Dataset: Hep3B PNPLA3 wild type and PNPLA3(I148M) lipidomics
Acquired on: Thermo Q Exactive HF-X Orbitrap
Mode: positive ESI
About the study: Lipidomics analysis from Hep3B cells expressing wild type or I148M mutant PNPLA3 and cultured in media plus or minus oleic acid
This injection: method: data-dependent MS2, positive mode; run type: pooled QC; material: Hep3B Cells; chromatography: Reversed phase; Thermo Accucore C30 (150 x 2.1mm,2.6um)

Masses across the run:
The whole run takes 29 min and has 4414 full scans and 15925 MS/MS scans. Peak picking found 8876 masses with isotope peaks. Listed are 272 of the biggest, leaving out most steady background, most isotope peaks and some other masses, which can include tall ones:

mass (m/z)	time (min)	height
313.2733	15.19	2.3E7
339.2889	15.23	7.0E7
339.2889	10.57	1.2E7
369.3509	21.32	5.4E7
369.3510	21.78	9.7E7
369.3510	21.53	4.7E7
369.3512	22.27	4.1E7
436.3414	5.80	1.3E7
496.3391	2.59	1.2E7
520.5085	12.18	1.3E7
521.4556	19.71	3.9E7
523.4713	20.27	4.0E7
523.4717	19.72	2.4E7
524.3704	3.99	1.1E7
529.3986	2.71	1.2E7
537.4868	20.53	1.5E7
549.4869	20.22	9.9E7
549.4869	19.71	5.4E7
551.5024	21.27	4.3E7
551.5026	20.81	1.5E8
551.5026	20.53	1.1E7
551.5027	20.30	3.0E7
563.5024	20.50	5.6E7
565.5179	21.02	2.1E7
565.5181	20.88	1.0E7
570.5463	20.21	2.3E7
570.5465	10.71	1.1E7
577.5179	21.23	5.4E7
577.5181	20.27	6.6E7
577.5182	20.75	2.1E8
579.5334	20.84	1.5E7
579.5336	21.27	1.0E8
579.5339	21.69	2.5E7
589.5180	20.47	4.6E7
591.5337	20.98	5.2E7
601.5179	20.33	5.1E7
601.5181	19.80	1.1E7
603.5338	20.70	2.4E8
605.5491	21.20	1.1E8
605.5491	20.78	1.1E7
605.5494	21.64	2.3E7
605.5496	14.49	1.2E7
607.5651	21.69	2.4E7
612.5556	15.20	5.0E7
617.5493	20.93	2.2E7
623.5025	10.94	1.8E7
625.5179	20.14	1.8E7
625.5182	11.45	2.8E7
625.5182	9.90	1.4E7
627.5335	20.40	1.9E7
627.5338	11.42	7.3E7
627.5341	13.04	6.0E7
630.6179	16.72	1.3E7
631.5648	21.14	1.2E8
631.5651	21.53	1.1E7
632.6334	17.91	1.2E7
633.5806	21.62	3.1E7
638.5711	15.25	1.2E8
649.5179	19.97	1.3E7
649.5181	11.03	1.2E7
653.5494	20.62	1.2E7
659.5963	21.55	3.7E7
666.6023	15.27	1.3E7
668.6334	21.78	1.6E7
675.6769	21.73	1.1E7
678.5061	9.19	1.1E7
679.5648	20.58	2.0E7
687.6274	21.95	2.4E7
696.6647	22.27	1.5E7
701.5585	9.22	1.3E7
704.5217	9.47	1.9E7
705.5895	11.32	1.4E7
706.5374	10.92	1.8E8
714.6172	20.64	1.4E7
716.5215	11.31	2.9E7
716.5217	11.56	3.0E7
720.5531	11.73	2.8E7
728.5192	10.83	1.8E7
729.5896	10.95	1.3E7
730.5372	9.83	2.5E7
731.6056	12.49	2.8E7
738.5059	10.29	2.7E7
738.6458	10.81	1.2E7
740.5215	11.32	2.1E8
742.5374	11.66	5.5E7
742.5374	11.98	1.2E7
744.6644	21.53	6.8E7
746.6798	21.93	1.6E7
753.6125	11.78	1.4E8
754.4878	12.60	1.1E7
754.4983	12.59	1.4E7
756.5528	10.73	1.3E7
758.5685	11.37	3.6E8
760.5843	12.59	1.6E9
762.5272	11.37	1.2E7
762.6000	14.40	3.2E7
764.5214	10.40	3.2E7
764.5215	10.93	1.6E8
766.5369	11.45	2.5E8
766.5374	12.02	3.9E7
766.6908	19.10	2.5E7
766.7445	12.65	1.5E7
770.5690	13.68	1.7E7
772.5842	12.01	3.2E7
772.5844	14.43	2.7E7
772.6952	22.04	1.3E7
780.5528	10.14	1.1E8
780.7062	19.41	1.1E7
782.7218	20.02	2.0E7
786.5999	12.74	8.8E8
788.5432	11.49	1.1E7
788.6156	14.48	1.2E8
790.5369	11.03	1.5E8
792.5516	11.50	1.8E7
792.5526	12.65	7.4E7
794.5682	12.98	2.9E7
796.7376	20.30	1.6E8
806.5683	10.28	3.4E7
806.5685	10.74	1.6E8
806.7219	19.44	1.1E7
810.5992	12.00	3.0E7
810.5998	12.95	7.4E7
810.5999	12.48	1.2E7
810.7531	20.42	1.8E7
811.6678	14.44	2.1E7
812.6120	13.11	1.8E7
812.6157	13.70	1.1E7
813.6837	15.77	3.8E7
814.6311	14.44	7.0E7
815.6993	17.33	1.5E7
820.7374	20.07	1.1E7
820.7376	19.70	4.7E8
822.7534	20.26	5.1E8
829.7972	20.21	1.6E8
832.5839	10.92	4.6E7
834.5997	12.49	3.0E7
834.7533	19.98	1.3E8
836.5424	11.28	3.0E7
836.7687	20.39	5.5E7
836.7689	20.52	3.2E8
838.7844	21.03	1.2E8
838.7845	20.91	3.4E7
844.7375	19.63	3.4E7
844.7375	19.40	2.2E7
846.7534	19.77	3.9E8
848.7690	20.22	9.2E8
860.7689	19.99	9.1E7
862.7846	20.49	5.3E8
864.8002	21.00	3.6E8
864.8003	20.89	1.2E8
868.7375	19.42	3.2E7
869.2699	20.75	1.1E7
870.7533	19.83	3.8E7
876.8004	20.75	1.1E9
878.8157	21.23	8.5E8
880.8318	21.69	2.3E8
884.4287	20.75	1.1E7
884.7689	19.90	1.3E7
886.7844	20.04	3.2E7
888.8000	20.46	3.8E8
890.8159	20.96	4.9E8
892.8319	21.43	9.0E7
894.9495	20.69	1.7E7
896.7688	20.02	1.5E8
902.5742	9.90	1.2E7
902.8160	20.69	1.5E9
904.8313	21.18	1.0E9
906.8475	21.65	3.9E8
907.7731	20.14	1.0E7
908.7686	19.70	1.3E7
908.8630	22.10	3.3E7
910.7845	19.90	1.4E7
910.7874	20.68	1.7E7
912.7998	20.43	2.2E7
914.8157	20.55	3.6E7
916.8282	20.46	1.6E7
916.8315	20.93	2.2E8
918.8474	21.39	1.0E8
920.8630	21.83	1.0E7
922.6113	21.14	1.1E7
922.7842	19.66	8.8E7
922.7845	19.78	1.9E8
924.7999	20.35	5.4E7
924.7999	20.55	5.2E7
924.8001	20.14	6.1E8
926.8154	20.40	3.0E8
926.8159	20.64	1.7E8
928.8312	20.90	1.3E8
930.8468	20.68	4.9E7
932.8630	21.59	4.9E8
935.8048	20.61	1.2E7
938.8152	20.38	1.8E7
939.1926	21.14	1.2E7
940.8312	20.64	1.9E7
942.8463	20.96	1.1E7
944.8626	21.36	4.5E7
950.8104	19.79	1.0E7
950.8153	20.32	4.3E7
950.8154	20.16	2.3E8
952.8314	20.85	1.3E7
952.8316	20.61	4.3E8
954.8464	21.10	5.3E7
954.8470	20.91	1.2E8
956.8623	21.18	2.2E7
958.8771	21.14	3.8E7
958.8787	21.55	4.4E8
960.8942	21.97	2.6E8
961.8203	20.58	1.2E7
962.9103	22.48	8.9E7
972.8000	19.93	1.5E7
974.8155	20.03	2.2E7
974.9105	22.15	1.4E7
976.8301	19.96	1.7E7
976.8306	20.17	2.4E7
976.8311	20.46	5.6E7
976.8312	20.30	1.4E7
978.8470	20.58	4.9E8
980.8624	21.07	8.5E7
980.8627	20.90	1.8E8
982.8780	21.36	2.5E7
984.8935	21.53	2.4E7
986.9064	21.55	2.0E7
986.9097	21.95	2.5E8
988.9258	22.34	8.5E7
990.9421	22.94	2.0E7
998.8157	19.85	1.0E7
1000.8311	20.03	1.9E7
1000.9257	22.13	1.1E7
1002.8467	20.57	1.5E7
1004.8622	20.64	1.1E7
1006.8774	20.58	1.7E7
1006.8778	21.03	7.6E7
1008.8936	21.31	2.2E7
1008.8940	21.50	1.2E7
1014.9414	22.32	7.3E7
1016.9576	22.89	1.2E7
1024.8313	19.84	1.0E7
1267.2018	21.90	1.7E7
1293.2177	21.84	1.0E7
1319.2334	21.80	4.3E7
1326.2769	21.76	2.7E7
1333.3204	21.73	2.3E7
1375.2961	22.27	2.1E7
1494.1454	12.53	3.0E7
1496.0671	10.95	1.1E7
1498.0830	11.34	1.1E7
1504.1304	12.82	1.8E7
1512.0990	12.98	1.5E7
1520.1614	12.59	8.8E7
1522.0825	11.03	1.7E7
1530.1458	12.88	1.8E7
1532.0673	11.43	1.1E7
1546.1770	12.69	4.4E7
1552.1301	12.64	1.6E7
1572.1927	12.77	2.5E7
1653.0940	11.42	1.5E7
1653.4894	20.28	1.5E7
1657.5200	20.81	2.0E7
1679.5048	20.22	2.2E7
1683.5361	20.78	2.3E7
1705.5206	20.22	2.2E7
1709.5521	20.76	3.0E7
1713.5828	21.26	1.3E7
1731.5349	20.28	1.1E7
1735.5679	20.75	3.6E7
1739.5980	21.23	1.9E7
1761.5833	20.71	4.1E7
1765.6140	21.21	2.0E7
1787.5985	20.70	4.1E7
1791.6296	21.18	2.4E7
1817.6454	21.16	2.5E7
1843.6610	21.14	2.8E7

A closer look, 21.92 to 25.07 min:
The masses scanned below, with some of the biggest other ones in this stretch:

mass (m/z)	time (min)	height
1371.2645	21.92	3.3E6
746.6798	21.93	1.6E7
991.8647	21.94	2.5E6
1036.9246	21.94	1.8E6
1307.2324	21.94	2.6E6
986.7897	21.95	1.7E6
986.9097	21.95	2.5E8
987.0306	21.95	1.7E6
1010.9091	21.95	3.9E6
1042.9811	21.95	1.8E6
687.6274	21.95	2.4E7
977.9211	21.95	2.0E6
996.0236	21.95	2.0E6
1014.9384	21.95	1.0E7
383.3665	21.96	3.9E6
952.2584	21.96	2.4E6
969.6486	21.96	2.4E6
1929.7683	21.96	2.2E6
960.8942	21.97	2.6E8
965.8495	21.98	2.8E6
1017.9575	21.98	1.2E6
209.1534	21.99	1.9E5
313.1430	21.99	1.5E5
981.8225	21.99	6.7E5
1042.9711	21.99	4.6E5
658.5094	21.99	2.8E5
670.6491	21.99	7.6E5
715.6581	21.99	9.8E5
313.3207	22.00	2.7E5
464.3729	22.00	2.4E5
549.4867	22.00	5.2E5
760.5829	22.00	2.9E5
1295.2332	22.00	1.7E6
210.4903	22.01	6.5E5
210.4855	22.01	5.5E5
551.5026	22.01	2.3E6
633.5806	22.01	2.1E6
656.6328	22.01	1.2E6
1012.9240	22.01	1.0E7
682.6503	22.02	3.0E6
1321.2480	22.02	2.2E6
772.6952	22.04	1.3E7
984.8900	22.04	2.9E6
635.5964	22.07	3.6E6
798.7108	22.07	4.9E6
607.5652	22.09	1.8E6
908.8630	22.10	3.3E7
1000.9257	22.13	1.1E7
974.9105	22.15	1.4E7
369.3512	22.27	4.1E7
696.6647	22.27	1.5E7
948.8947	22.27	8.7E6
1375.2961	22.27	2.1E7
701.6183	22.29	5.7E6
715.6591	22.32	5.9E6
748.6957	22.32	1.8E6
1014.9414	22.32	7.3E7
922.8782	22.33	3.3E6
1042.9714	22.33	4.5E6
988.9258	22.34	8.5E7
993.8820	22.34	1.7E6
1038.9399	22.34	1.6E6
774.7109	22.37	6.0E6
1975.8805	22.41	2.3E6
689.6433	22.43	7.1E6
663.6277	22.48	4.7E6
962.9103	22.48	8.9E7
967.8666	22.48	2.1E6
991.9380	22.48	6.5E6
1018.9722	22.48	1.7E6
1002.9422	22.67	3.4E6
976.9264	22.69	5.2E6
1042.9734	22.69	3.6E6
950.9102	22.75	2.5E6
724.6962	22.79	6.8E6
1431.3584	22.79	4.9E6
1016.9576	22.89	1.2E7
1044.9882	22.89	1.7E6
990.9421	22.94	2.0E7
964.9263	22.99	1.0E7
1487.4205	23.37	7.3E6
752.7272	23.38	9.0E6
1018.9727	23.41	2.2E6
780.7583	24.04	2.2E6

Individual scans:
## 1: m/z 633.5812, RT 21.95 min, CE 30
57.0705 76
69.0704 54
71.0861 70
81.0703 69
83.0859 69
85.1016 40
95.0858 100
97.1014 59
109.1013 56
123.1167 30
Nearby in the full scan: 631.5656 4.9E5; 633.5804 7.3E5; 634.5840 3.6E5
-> The ion is C41H77O4+.
Peak assignments: 123.1167 = C9H15+ | 109.1013 = C8H13+ | 97.1014 = C7H13+ | 95.0858 = C7H11+ | 85.1016 = C6H13+ | 83.0859 = C6H11+ | 81.0703 = C6H9+ | 71.0861 = C5H11+ | 69.0704 = C5H9+ | 57.0705 = C4H9+

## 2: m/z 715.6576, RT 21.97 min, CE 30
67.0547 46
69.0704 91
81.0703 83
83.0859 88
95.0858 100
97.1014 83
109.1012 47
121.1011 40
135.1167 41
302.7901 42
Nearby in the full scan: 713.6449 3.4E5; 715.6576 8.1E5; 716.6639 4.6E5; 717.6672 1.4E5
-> Likely formula C47H88O5 ([M+H-H2O]+, ion C47H87O4+). Likely class: Glycerolipids.
Peak assignments: 135.1167 = C10H15+ | 121.1011 = C9H13+ | 109.1012 = C8H13+ | 97.1014 = C7H13+ | 95.0858 = C7H11+ | 83.0859 = C6H11+ | 81.0703 = C6H9+ | 69.0704 = C5H9+ | 67.0547 = C5H7+

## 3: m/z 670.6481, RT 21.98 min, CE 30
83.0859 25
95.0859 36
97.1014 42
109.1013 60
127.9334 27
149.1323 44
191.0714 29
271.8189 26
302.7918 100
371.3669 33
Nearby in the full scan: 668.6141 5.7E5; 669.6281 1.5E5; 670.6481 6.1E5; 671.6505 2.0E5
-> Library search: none. Formula: undetermined.

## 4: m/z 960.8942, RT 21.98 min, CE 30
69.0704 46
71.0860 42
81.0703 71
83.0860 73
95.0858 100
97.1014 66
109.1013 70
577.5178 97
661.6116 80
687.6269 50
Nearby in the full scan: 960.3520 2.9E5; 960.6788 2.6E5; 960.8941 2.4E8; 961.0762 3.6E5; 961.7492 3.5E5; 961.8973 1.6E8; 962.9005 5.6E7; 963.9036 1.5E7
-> [M+NH4]+ of TG 58:2, C61H114O6 (rule-based lipid annotation). Only the total of carbons and double bonds is known.
Peak assignments: 109.1013 = C8H13+ | 97.1014 = C7H13+ | 95.0858 = C7H11+ | 83.0860 = C6H11+ | 81.0703 = C6H9+ | 71.0860 = C5H11+ | 69.0704 = C5H9+

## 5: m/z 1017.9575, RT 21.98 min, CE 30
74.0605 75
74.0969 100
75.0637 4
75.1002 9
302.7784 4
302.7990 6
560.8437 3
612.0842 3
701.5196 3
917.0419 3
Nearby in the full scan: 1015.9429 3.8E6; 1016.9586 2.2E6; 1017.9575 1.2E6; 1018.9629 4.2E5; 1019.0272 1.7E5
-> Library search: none. Formula: undetermined.

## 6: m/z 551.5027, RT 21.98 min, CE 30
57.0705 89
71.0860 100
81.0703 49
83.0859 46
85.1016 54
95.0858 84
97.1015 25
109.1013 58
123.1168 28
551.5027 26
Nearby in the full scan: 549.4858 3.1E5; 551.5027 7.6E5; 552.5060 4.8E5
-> The ion is C35H67O4+. Likely class: Glycerolipids.
Peak assignments: 551.5027 = C35H67O4+ (precursor) | 123.1168 = C9H15+ | 109.1013 = C8H13+ | 97.1015 = C7H13+ | 95.0858 = C7H11+ | 85.1016 = C6H13+ | 83.0859 = C6H11+ | 81.0703 = C6H9+ | 71.0860 = C5H11+ | 57.0705 = C4H9+

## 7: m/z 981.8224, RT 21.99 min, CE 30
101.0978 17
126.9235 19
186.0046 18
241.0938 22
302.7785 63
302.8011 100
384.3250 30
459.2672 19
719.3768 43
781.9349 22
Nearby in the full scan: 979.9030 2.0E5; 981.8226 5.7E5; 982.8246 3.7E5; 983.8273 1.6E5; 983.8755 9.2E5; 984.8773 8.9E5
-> Comes out with scan 4, and the two masses fit one molecule, C61H114O6, as [M+NH4]+ there and [M+K]+ here. That would make the ion C61H114KO6+.

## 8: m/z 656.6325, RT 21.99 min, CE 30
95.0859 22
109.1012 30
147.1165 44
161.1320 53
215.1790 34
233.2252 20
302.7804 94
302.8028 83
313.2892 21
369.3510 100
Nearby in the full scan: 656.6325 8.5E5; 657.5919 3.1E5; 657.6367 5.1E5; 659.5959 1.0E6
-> Fragments are those of a cholesteryl ester. Mass fits CE 17:0, C44H78O2, as [M+NH4]+. Branching and the place of the chain on the backbone are not determined.
Peak assignments: 313.2892 = C23H37+ | 215.1790 = C16H23+ | 161.1320 = C12H17+ | 147.1165 = C11H15+ | 109.1012 = C8H13+ | 95.0859 = C7H11+

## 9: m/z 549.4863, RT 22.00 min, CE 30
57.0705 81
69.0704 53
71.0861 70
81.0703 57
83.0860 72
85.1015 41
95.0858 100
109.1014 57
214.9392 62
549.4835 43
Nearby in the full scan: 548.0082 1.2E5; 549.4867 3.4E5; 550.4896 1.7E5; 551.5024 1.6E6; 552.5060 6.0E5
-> Likely formula C35H66O5 ([M+H-H2O]+, ion C35H65O4+).
Peak assignments: 549.4835 = C35H65O4+ (precursor) | 109.1014 = C8H13+ | 95.0858 = C7H11+ | 85.1015 = C6H13+ | 83.0860 = C6H11+ | 81.0703 = C6H9+ | 71.0861 = C5H11+ | 69.0704 = C5H9+ | 57.0705 = C4H9+

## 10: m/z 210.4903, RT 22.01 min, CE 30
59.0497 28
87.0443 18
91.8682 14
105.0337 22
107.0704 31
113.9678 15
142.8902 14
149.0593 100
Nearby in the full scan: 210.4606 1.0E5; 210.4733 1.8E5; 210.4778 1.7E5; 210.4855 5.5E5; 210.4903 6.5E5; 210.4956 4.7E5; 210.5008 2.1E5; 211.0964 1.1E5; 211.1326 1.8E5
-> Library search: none. Formula: undetermined. The spectrum may be mixed.

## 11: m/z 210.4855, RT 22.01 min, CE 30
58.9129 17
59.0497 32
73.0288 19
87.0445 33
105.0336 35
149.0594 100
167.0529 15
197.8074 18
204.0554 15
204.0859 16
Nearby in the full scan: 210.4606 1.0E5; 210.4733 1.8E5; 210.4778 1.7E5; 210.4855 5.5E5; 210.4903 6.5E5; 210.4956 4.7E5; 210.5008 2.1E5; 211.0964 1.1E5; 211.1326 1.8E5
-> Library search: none. Formula: undetermined. The spectrum may be mixed.

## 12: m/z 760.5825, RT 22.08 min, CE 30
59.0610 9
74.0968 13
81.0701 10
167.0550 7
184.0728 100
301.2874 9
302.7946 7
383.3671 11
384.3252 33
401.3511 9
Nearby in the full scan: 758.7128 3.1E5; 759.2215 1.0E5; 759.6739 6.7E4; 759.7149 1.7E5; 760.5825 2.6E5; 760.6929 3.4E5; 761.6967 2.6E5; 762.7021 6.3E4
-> Probably PC 34:1, C42H82NO8P, as [M+H]+. The spectrum may be mixed.
Peak assignments: 383.3671 = C28H47+ | 184.0728 = C5H15NO4P+ | 81.0701 = C6H9+ | 74.0968 = C4H12N+

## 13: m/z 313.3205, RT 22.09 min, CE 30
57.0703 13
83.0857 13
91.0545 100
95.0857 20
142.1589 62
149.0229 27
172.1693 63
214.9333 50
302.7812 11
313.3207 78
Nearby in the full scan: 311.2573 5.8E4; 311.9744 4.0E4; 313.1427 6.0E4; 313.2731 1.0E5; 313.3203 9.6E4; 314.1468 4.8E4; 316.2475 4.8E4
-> Likely formula C19H40N2O ([M+H]+, ion C19H41N2O+). The spectrum may be mixed.
Structure candidates for C19H40N2O [M+H]+, most likely first: CCCCCCCCNCCC(=O)NCCCCCCCC (in silico) (0.15) | none of these (0.85)
Peak assignments: 313.3207 = C19H41N2O+ (precursor) | 172.1693 = C10H22NO+ | 142.1589 = C9H20N+ | 95.0857 = C7H11+ | 91.0545 = C7H7+ | 83.0857 = C6H11+ | 57.0703 = C4H9+

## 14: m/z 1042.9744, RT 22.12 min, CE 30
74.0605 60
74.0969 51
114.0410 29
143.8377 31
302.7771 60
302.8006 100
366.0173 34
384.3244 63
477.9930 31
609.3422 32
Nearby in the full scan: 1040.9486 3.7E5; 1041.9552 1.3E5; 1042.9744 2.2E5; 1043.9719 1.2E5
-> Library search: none. Formula: undetermined.

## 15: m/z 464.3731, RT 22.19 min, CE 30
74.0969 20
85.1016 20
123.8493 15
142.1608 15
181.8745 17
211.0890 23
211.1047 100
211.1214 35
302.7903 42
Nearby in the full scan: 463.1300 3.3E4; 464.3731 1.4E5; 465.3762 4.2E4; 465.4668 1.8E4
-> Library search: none. Formula: undetermined.

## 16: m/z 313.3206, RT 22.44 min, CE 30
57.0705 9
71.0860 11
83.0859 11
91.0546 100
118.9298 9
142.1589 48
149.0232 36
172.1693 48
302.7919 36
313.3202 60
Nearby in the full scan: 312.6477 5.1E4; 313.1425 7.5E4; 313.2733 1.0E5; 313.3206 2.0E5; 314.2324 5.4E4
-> Best ion formula, uncertain: C19H41N2O+.
Peak assignments: 313.3202 = C19H41N2O+ (precursor) | 172.1693 = C10H22NO+ | 142.1589 = C9H20N+ | 91.0546 = C7H7+ | 83.0859 = C6H11+ | 71.0860 = C5H11+ | 57.0705 = C4H9+

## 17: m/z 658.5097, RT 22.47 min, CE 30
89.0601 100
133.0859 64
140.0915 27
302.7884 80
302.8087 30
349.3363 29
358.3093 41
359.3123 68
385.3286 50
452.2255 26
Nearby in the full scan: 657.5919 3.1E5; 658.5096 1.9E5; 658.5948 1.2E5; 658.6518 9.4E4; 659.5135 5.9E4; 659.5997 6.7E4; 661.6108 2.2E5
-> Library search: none. Formula: undetermined. The spectrum may be mixed.

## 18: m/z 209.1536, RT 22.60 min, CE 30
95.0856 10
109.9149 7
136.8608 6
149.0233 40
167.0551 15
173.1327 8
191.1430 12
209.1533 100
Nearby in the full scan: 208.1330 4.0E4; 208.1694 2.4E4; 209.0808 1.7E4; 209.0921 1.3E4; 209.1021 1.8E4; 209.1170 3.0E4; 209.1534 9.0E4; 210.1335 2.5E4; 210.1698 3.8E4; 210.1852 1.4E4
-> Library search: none. Formula: undetermined. Precursor loses H2O to 191.1430, 2 H2O to 173.1327.

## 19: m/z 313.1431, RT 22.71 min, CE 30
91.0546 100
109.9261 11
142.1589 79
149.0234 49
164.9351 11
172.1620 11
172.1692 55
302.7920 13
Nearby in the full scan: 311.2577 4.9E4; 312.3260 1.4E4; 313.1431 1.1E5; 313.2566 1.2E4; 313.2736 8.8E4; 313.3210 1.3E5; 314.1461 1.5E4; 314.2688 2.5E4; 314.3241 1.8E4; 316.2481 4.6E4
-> [M+H]+ of C19H20O4; a weak lead is Benzyl butyl phthalate, CCCCOC(=O)c1ccccc1C(=O)OCc1ccccc1 or something close to it. The spectrum may be mixed.

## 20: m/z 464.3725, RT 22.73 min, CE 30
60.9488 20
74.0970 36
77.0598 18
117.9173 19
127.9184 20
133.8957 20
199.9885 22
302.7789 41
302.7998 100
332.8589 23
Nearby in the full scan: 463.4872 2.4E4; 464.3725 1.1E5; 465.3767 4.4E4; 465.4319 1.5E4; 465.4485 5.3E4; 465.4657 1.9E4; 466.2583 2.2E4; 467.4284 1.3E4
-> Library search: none. Formula: undetermined.

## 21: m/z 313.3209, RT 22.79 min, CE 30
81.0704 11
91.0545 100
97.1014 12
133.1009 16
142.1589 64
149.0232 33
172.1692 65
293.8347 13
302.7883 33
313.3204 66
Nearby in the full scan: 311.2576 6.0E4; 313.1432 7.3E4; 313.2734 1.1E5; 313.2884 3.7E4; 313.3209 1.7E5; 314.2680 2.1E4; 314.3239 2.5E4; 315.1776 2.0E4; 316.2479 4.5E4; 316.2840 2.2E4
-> Best ion formula, uncertain: C19H41N2O+. The spectrum may be mixed.
Peak assignments: 313.3204 = C19H41N2O+ (precursor) | 172.1692 = C10H22NO+ | 142.1589 = C9H20N+ | 133.1009 = C10H13+ | 97.1014 = C7H13+ | 91.0545 = C7H7+ | 81.0704 = C6H9+

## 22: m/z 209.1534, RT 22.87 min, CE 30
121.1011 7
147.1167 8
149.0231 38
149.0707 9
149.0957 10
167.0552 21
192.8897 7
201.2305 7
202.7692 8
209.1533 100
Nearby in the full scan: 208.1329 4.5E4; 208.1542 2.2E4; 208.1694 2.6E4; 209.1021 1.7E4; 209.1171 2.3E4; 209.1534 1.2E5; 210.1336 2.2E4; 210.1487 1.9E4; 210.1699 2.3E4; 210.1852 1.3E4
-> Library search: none. Formula: undetermined.

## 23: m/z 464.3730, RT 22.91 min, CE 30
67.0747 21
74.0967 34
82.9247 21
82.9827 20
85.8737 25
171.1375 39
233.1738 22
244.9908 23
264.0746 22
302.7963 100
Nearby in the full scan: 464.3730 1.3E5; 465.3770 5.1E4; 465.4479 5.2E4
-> Best ion formula, uncertain: C28H50NO4+. Some main peaks are unassigned, so the spectrum may be mixed.

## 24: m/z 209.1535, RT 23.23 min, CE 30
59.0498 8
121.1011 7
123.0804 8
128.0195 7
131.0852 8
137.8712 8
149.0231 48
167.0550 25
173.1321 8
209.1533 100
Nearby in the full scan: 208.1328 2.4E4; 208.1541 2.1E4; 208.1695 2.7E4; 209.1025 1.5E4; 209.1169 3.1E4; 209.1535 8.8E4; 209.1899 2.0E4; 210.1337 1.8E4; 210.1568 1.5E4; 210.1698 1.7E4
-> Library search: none. Formula: undetermined. Precursor loses 2 H2O to 173.1321.

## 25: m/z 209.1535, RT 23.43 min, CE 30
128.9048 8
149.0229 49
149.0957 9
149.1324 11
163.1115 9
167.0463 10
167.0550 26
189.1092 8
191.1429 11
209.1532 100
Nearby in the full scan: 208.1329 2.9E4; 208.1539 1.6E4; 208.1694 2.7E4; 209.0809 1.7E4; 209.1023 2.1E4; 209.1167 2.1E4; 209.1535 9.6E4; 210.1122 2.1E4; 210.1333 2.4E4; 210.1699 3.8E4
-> Best ion formula, uncertain: C13H21O2+.

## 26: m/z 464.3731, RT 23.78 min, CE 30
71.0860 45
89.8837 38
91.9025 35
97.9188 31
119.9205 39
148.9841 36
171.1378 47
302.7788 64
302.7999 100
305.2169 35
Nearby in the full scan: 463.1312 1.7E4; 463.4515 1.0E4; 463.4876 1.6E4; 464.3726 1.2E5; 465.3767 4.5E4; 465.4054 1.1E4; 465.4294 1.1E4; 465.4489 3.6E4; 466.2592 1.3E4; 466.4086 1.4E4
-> Best ion formula, uncertain: C28H50NO4+. Some main peaks are unassigned, so the spectrum may be mixed.

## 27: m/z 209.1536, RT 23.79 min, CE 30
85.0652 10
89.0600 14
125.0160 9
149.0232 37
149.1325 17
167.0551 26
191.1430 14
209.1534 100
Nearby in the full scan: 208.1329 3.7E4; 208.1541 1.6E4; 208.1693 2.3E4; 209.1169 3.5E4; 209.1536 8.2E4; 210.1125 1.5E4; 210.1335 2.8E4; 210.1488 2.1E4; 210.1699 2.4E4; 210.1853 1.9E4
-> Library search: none. Formula: undetermined. Precursor loses H2O to 191.1430, C2H4O2 to 149.1325. The spectrum may be mixed.

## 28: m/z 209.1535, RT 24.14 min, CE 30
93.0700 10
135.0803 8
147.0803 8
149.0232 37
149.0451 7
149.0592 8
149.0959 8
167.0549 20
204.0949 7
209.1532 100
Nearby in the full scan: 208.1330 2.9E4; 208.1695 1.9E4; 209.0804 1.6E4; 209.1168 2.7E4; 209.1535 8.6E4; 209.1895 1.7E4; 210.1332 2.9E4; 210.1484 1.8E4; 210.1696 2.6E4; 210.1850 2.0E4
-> Best ion formula, uncertain: C13H21O2+. The call may need more than this one scan.

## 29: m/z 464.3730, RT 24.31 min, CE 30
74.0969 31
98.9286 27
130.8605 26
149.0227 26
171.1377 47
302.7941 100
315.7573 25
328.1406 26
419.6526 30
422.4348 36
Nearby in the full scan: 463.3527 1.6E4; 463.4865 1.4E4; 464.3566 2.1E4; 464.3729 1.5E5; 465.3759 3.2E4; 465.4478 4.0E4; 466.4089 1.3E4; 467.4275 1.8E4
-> Best ion formula, uncertain: C28H50NO4+. Some main peaks are unassigned, so the spectrum may be mixed.

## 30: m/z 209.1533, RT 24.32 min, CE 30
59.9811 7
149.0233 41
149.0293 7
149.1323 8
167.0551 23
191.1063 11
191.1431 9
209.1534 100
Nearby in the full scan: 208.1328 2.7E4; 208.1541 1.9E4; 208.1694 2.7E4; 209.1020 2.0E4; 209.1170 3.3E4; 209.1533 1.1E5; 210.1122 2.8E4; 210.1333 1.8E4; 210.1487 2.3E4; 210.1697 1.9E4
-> Best ion formula, uncertain: C13H21O2+. The call may need more than this one scan.

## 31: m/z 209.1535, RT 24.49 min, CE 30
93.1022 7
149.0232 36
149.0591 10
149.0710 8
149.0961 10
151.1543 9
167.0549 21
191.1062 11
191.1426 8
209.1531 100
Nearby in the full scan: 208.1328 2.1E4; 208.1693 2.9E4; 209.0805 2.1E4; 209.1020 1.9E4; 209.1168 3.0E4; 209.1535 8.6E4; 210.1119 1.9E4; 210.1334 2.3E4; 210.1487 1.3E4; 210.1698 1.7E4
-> Best ion formula, uncertain: C13H21O2+. The call may need more than this one scan.

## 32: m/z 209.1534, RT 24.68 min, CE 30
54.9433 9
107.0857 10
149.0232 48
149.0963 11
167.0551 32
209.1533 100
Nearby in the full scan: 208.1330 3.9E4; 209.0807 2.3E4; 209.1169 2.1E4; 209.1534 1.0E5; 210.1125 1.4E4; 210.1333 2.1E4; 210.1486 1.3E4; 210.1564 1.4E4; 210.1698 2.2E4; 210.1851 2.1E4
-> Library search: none. Formula: undetermined.

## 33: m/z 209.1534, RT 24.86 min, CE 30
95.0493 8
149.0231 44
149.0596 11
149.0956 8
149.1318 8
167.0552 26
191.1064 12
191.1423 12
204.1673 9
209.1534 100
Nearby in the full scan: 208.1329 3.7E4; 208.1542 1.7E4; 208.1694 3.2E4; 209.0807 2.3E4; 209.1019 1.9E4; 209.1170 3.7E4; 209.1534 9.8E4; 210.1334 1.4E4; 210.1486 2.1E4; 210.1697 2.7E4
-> Best ion formula, uncertain: C13H21O2+. The call may need more than this one scan.

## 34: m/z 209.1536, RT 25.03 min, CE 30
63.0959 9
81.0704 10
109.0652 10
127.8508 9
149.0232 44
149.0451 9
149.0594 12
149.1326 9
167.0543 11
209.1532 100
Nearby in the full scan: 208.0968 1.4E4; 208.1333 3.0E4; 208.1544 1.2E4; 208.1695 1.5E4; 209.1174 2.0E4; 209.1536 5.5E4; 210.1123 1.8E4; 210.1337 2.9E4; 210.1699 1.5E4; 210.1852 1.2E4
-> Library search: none. Formula: undetermined. The spectrum may be mixed.

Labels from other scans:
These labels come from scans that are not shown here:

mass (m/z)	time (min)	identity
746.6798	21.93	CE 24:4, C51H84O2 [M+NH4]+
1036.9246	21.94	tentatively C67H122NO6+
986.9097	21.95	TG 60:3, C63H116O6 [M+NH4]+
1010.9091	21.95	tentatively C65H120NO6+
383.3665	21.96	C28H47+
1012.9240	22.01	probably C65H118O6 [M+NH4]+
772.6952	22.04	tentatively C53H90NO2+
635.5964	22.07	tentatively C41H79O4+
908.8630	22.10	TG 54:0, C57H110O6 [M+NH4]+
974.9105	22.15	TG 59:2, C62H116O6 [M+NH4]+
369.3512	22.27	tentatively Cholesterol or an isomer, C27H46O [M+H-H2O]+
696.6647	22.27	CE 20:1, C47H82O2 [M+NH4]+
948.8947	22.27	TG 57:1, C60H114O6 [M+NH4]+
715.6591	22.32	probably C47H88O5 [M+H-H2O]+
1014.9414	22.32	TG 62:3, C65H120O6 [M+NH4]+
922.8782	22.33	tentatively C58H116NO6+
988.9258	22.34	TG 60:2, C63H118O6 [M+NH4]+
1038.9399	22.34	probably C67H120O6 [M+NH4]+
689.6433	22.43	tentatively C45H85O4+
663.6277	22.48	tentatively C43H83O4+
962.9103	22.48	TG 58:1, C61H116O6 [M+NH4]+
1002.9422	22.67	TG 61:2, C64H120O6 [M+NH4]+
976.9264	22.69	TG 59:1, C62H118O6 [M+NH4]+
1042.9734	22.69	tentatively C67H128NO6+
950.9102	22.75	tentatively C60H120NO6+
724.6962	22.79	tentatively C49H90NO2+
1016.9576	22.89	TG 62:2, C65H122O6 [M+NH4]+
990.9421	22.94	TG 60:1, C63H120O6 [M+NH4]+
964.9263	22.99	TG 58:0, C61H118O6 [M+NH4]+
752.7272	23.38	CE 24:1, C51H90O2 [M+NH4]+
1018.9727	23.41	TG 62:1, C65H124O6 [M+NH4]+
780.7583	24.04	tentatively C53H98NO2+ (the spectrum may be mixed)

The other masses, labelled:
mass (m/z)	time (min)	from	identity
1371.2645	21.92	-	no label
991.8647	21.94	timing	probably [M+Na]+ of the molecule that gives 986.9097 (TG 60:3)
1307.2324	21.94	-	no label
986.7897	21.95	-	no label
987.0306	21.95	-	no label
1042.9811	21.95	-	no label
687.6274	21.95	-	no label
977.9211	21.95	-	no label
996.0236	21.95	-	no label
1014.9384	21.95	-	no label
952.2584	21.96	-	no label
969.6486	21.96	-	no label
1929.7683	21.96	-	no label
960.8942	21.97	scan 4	TG 58:2, C61H114O6 [M+NH4]+
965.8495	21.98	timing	probably [M+Na]+ of the molecule that gives 960.8942 (TG 58:2)
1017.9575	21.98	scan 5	no label
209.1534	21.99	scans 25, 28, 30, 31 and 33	tentatively C13H21O2+
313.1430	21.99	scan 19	tentatively Benzyl butyl phthalate or an isomer, C19H20O4 [M+H]+ (the spectrum may be mixed), usually a lab contaminant
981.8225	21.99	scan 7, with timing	probably [M+K]+ of the molecule that gives 960.8942 (TG 58:2)
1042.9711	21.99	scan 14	no label
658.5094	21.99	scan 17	no label
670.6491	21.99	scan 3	no label
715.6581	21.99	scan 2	probably C47H88O5 [M+H-H2O]+
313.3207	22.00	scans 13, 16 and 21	probably C19H40N2O [M+H]+ (the spectrum may be mixed)
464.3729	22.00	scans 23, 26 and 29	tentatively C28H50NO4+ (the spectrum may be mixed)
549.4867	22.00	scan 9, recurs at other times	probably C35H66O5 [M+H-H2O]+ (perhaps background, or a peak's tail)
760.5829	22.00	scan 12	likely PC 34:1, C42H82NO8P [M+H]+ (the spectrum may be mixed)
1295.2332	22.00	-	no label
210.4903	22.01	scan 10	no label
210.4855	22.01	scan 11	no label
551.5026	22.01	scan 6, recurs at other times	C35H67O4+ (perhaps background, or a peak's tail)
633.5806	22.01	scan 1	C41H77O4+
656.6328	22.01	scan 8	CE 17:0, C44H78O2 [M+NH4]+
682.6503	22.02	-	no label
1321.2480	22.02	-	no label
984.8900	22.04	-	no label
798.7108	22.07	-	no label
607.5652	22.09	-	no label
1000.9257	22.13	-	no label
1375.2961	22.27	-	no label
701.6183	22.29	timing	probably [M+Na]+ of the molecule that gives 696.6647 (CE 20:1)
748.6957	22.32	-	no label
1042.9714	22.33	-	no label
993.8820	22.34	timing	probably [M+Na]+ of the molecule that gives 988.9258 (TG 60:2)
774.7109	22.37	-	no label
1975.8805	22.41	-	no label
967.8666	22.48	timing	probably [M+Na]+ of the molecule that gives 962.9103 (TG 58:1)
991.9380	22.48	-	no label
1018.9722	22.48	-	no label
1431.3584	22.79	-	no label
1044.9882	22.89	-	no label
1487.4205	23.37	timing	probably [2M+NH4]+ of the molecule that gives 752.7272 (CE 24:1)

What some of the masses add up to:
- At 21.95 min, 2 masses probably come from one molecule, TG 60:3 (C63H116O6): 986.9097 [M+NH4]+ and 991.8647 [M+Na]+.
- At 21.97 min, 3 masses probably come from one molecule, TG 58:2 (C61H114O6): 960.8942 [M+NH4]+, 965.8495 [M+Na]+ and 981.8225 [M+K]+.
- At 22.27 min, 2 masses probably come from one molecule, CE 20:1 (C47H82O2): 696.6647 [M+NH4]+ and 701.6183 [M+Na]+.
- At 22.34 min, 2 masses probably come from one molecule, TG 60:2 (C63H118O6): 988.9258 [M+NH4]+ and 993.8820 [M+Na]+.
- At 22.48 min, 2 masses probably come from one molecule, TG 58:1 (C61H116O6): 962.9103 [M+NH4]+ and 967.8666 [M+Na]+.
- At 23.38 min, 2 masses probably come from one molecule, CE 24:1 (C51H90O2): 752.7272 [M+NH4]+ and 1487.4205 [2M+NH4]+.